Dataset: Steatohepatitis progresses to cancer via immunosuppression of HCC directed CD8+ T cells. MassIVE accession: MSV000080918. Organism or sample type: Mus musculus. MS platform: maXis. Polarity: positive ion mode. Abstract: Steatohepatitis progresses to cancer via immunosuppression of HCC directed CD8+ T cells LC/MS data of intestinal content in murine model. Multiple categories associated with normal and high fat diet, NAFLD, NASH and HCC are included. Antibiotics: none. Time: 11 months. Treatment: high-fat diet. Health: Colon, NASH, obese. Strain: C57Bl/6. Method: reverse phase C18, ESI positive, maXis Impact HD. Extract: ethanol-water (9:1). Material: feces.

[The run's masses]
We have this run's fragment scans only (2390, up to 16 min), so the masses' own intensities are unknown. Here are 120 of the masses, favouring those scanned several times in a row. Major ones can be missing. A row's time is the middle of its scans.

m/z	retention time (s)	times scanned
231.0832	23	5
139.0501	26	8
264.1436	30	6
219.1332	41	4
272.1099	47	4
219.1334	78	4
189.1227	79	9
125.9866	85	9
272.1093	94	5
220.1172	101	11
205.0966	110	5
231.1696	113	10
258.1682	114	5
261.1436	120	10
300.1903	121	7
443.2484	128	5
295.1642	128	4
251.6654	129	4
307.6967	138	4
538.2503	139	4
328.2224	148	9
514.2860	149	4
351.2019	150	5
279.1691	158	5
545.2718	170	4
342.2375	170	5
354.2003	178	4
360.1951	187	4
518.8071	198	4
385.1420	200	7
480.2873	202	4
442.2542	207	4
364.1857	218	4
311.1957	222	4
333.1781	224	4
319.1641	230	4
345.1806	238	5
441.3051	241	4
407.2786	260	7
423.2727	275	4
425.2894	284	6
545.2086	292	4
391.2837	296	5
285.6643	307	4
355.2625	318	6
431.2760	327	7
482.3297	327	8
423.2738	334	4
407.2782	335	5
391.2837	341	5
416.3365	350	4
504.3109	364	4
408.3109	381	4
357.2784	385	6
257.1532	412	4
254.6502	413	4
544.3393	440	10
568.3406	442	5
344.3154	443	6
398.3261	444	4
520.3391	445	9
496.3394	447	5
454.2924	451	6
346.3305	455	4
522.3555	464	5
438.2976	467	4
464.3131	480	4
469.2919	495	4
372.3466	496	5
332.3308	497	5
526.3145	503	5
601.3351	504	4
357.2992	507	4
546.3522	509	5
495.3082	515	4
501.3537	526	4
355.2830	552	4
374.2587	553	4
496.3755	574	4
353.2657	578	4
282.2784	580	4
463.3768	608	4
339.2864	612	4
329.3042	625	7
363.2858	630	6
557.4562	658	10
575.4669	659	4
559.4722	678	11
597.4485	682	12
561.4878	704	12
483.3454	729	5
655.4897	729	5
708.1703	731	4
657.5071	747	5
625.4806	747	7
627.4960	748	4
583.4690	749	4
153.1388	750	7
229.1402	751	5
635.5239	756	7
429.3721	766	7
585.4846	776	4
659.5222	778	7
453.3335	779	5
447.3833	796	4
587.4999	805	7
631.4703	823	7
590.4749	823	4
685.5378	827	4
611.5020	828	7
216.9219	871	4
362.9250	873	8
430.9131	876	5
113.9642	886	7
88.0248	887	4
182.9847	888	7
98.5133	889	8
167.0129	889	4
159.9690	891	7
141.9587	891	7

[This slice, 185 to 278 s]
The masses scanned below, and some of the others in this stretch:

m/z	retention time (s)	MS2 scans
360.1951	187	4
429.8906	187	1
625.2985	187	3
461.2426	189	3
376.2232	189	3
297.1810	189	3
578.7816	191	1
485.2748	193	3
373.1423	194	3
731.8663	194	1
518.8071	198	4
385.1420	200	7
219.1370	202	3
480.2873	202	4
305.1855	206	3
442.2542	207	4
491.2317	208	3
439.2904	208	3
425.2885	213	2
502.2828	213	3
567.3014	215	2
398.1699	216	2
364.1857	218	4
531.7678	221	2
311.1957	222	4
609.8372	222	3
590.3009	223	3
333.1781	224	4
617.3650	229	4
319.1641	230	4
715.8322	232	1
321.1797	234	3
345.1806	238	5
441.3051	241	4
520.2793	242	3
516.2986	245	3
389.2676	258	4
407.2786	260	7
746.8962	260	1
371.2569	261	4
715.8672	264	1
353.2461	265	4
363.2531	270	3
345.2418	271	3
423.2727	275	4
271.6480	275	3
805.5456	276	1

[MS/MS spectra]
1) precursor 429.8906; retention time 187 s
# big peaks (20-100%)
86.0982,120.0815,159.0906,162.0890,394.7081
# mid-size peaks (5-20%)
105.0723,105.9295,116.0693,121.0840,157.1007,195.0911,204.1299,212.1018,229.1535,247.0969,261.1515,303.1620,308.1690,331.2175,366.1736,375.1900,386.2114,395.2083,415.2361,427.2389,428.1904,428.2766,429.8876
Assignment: Small ions: 157.1007 C12H13+, 120.0815 C8H10N+. Possible markers: 120.0815 (phenylalanine immonium). No confident formula. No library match.

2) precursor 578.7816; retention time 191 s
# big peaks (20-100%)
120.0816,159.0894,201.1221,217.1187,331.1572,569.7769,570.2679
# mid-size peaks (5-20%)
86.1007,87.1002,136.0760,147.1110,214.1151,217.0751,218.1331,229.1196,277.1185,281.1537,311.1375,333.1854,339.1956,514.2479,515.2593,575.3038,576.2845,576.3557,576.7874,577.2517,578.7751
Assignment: Small ions: 136.0760 C8H10NO+, 120.0816 C8H10N+. Possible markers: 136.0760 (tyrosine immonium), 120.0816 (phenylalanine immonium). No confident formula. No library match.

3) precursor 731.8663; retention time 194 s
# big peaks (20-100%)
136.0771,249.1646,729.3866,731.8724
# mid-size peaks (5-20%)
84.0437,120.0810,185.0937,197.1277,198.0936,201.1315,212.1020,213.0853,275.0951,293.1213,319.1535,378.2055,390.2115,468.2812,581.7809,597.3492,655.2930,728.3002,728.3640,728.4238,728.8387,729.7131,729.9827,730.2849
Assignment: Small ions: 120.0810 C8H10N+, 84.0437 C4H6NO+. Possible markers: 120.0810 (phenylalanine immonium), 84.0437 (glutamate or glutamine fragment). No confident formula. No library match.

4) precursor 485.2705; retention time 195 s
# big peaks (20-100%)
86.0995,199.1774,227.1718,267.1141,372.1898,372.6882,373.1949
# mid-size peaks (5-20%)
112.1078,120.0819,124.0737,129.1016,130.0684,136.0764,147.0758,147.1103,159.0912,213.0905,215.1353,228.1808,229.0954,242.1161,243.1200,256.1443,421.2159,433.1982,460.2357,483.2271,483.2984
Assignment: Small ions: 159.0912 C10H11N2+, 147.0758 C5H11N2O3+, 136.0764 C8H10NO+. No confident formula. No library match.

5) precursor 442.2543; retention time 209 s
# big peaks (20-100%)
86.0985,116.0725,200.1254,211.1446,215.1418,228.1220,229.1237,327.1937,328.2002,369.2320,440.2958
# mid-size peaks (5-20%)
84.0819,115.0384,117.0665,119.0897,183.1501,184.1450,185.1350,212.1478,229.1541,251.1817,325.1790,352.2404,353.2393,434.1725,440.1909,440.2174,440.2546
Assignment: The ion is C21H36N3O7+. A better scan would help confirm this.

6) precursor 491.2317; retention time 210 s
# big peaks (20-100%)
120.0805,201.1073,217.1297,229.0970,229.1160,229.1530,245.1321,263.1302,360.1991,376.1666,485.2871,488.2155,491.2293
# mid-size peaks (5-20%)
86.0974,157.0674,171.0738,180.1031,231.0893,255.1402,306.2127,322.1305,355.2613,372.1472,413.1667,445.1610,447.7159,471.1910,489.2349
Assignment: Assigned ions: 360.1991 C21H30NO2S+, 229.1530 C11H21N2O3+, 217.1297 C8H17N4O3+, 157.0674 C8H13OS+, 120.0805 C8H10N+, 86.0974 C5H12N+. Ion formula probably C24H35N4O5S+. Confidence 0.78.

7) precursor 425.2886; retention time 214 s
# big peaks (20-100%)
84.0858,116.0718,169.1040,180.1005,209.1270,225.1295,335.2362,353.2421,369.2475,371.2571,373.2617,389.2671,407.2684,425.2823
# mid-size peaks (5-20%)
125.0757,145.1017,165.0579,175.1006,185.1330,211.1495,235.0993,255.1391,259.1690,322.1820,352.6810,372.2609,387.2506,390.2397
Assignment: Losses from the precursor: 2 H2O to 389.2671, 3 H2O to 371.2571. Assigned ions: 389.2671 C24H37O4+, 371.2571 C24H35O3+, 335.2362 C24H31O+, 185.1330 C14H17+. Ion formula probably C24H41O6+. Much of the strong signal is not assigned to this ion.

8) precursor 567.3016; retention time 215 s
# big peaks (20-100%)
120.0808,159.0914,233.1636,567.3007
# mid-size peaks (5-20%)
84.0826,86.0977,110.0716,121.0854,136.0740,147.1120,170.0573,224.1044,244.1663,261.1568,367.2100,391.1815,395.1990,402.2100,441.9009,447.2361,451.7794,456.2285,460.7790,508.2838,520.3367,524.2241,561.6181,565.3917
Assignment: Assigned product ions: 233.1636 C14H21N2O+, 159.0914 C10H11N2+, 120.0808 C8H10N+. Ion formula probably C27H43N4O9+. Confidence 0.59.

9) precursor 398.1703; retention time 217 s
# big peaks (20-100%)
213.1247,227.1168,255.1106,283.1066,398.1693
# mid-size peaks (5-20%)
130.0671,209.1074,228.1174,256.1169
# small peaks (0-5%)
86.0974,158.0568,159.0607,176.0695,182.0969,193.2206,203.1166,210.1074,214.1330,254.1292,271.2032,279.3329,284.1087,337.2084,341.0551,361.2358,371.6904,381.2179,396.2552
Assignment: Likely formula C21H23N3O5 ([M+H]+, ion C21H24N3O5+). Confidence 0.82.
Ranked candidates for C21H23N3O5 [M+H]+: O=C(Cc1c[nH]c2ccccc12)C(=O)N1CCCC1C(=O)N1CCCC1C(=O)O (in silico) (0.21); not listed (0.79)

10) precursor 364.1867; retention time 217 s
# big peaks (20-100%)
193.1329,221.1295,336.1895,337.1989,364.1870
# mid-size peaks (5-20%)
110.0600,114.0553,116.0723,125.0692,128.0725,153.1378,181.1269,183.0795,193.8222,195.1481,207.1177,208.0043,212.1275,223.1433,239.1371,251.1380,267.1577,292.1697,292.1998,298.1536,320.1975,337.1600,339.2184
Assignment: Losses from the precursor: CO2 to 320.1975. Ion formula probably C18H26N3O5+. A better scan would help confirm this. Confidence 0.89.

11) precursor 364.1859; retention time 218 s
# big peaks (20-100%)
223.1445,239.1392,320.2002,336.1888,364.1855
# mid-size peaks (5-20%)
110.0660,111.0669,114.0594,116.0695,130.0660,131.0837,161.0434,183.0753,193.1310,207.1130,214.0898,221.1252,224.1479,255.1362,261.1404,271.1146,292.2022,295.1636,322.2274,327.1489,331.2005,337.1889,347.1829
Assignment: The ion is C18H26N3O5+. A better scan would help confirm this.

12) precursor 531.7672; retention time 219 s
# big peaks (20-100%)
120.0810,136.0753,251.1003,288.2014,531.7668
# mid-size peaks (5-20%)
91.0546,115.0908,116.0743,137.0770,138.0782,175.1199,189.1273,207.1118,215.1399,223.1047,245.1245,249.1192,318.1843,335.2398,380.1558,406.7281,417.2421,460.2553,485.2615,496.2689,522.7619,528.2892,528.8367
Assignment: Small ions: 120.0810 C8H10N+, 91.0546 C7H7+. Possible markers: 120.0810 (phenylalanine immonium). No confident formula. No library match.

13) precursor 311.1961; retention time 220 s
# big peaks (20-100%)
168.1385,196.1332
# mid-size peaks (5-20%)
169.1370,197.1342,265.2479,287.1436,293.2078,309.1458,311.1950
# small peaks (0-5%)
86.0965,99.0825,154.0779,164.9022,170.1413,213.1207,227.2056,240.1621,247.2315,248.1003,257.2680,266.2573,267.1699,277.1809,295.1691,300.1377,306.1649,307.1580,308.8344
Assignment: Likely formula C16H26N2O4 ([M+H]+, ion C16H27N2O4+). A better scan would help confirm this. Confidence 0.76.

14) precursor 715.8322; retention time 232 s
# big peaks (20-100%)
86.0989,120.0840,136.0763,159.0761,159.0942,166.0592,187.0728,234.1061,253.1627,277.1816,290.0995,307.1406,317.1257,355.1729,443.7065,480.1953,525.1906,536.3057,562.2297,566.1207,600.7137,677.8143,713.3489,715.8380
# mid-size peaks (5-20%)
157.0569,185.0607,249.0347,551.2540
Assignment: Small ions: 159.0761 C6H11N2O3+, 136.0763 C8H10NO+. Possible markers: 136.0763 (tyrosine immonium). No confident formula. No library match.

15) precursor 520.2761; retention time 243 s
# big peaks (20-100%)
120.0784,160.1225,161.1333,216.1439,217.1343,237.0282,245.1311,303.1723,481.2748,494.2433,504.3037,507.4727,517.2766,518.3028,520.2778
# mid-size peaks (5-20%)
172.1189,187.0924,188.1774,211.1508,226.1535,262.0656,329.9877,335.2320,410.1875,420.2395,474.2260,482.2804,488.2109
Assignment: Fragments: 303.1723 C22H23O+, 245.1311 C19H17+, 217.1343 C13H17N2O+, 216.1439 C8H18N5O2+. Ion formula probably C25H38N5O7+. Confidence 0.61.

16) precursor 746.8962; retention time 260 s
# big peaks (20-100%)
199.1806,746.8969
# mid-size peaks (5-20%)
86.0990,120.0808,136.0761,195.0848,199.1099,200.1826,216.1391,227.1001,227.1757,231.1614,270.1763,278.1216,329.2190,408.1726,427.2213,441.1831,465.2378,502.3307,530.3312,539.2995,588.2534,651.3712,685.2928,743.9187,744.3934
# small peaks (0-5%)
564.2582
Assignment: Small ions: 136.0761 C8H10NO+, 120.0808 C8H10N+. Possible markers: 136.0761 (tyrosine immonium), 120.0808 (phenylalanine immonium). No confident formula. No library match.

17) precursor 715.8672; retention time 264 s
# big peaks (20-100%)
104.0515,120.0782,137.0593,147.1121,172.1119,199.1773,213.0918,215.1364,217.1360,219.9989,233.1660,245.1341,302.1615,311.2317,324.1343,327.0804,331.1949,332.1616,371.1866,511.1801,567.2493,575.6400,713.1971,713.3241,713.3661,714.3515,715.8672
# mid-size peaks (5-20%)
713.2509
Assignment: Small ions: 172.1119 C12H14N+, 147.1121 C6H15N2O2+. No confident formula. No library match.

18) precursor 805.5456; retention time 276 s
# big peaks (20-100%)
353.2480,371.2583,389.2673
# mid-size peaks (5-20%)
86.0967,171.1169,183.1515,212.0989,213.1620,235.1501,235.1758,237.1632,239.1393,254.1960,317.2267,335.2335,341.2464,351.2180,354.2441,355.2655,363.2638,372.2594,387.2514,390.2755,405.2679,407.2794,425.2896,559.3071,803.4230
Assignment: Small ions: 171.1169 C13H15+, 86.0967 C5H12N+. No confident formula. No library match.

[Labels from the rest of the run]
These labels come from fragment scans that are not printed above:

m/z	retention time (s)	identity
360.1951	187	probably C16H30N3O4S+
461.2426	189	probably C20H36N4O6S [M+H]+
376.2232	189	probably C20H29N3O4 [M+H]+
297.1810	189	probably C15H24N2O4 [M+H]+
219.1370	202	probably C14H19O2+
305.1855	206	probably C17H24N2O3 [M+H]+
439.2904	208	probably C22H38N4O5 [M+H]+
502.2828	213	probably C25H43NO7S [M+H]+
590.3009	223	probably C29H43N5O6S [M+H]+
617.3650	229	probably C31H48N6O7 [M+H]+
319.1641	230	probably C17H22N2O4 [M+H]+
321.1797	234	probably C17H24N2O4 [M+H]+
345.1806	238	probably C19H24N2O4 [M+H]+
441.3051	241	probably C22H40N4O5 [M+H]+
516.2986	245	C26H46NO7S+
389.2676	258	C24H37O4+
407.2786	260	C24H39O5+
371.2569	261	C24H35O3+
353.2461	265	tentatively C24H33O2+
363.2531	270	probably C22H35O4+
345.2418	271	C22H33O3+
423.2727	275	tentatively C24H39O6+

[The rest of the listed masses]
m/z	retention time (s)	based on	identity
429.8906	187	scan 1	unknown
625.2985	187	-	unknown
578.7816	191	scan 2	unknown
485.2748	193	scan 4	unknown
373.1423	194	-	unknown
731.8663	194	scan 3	unknown
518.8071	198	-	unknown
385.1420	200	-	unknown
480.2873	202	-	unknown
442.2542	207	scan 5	probably C21H36N3O7+
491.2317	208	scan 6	tentatively C24H35N4O5S+
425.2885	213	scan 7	tentatively C24H41O6+ (the spectrum may be mixed)
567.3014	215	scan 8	tentatively C27H43N4O9+
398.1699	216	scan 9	probably C21H23N3O5 [M+H]+
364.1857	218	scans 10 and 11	tentatively C18H26N3O5+
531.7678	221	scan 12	unknown
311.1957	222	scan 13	probably C16H26N2O4 [M+H]+
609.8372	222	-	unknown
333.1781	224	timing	probably [M+Na]+ of the molecule that gives 311.1957 (C16H26N2O4)
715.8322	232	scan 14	unknown
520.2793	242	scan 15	tentatively C25H38N5O7+
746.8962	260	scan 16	unknown
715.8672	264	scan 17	unknown
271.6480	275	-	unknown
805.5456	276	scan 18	unknown

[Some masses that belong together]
- At 222 s, 2 masses probably come from one molecule, C16H26N2O4: 311.1957 [M+H]+ and 333.1781 [M+Na]+.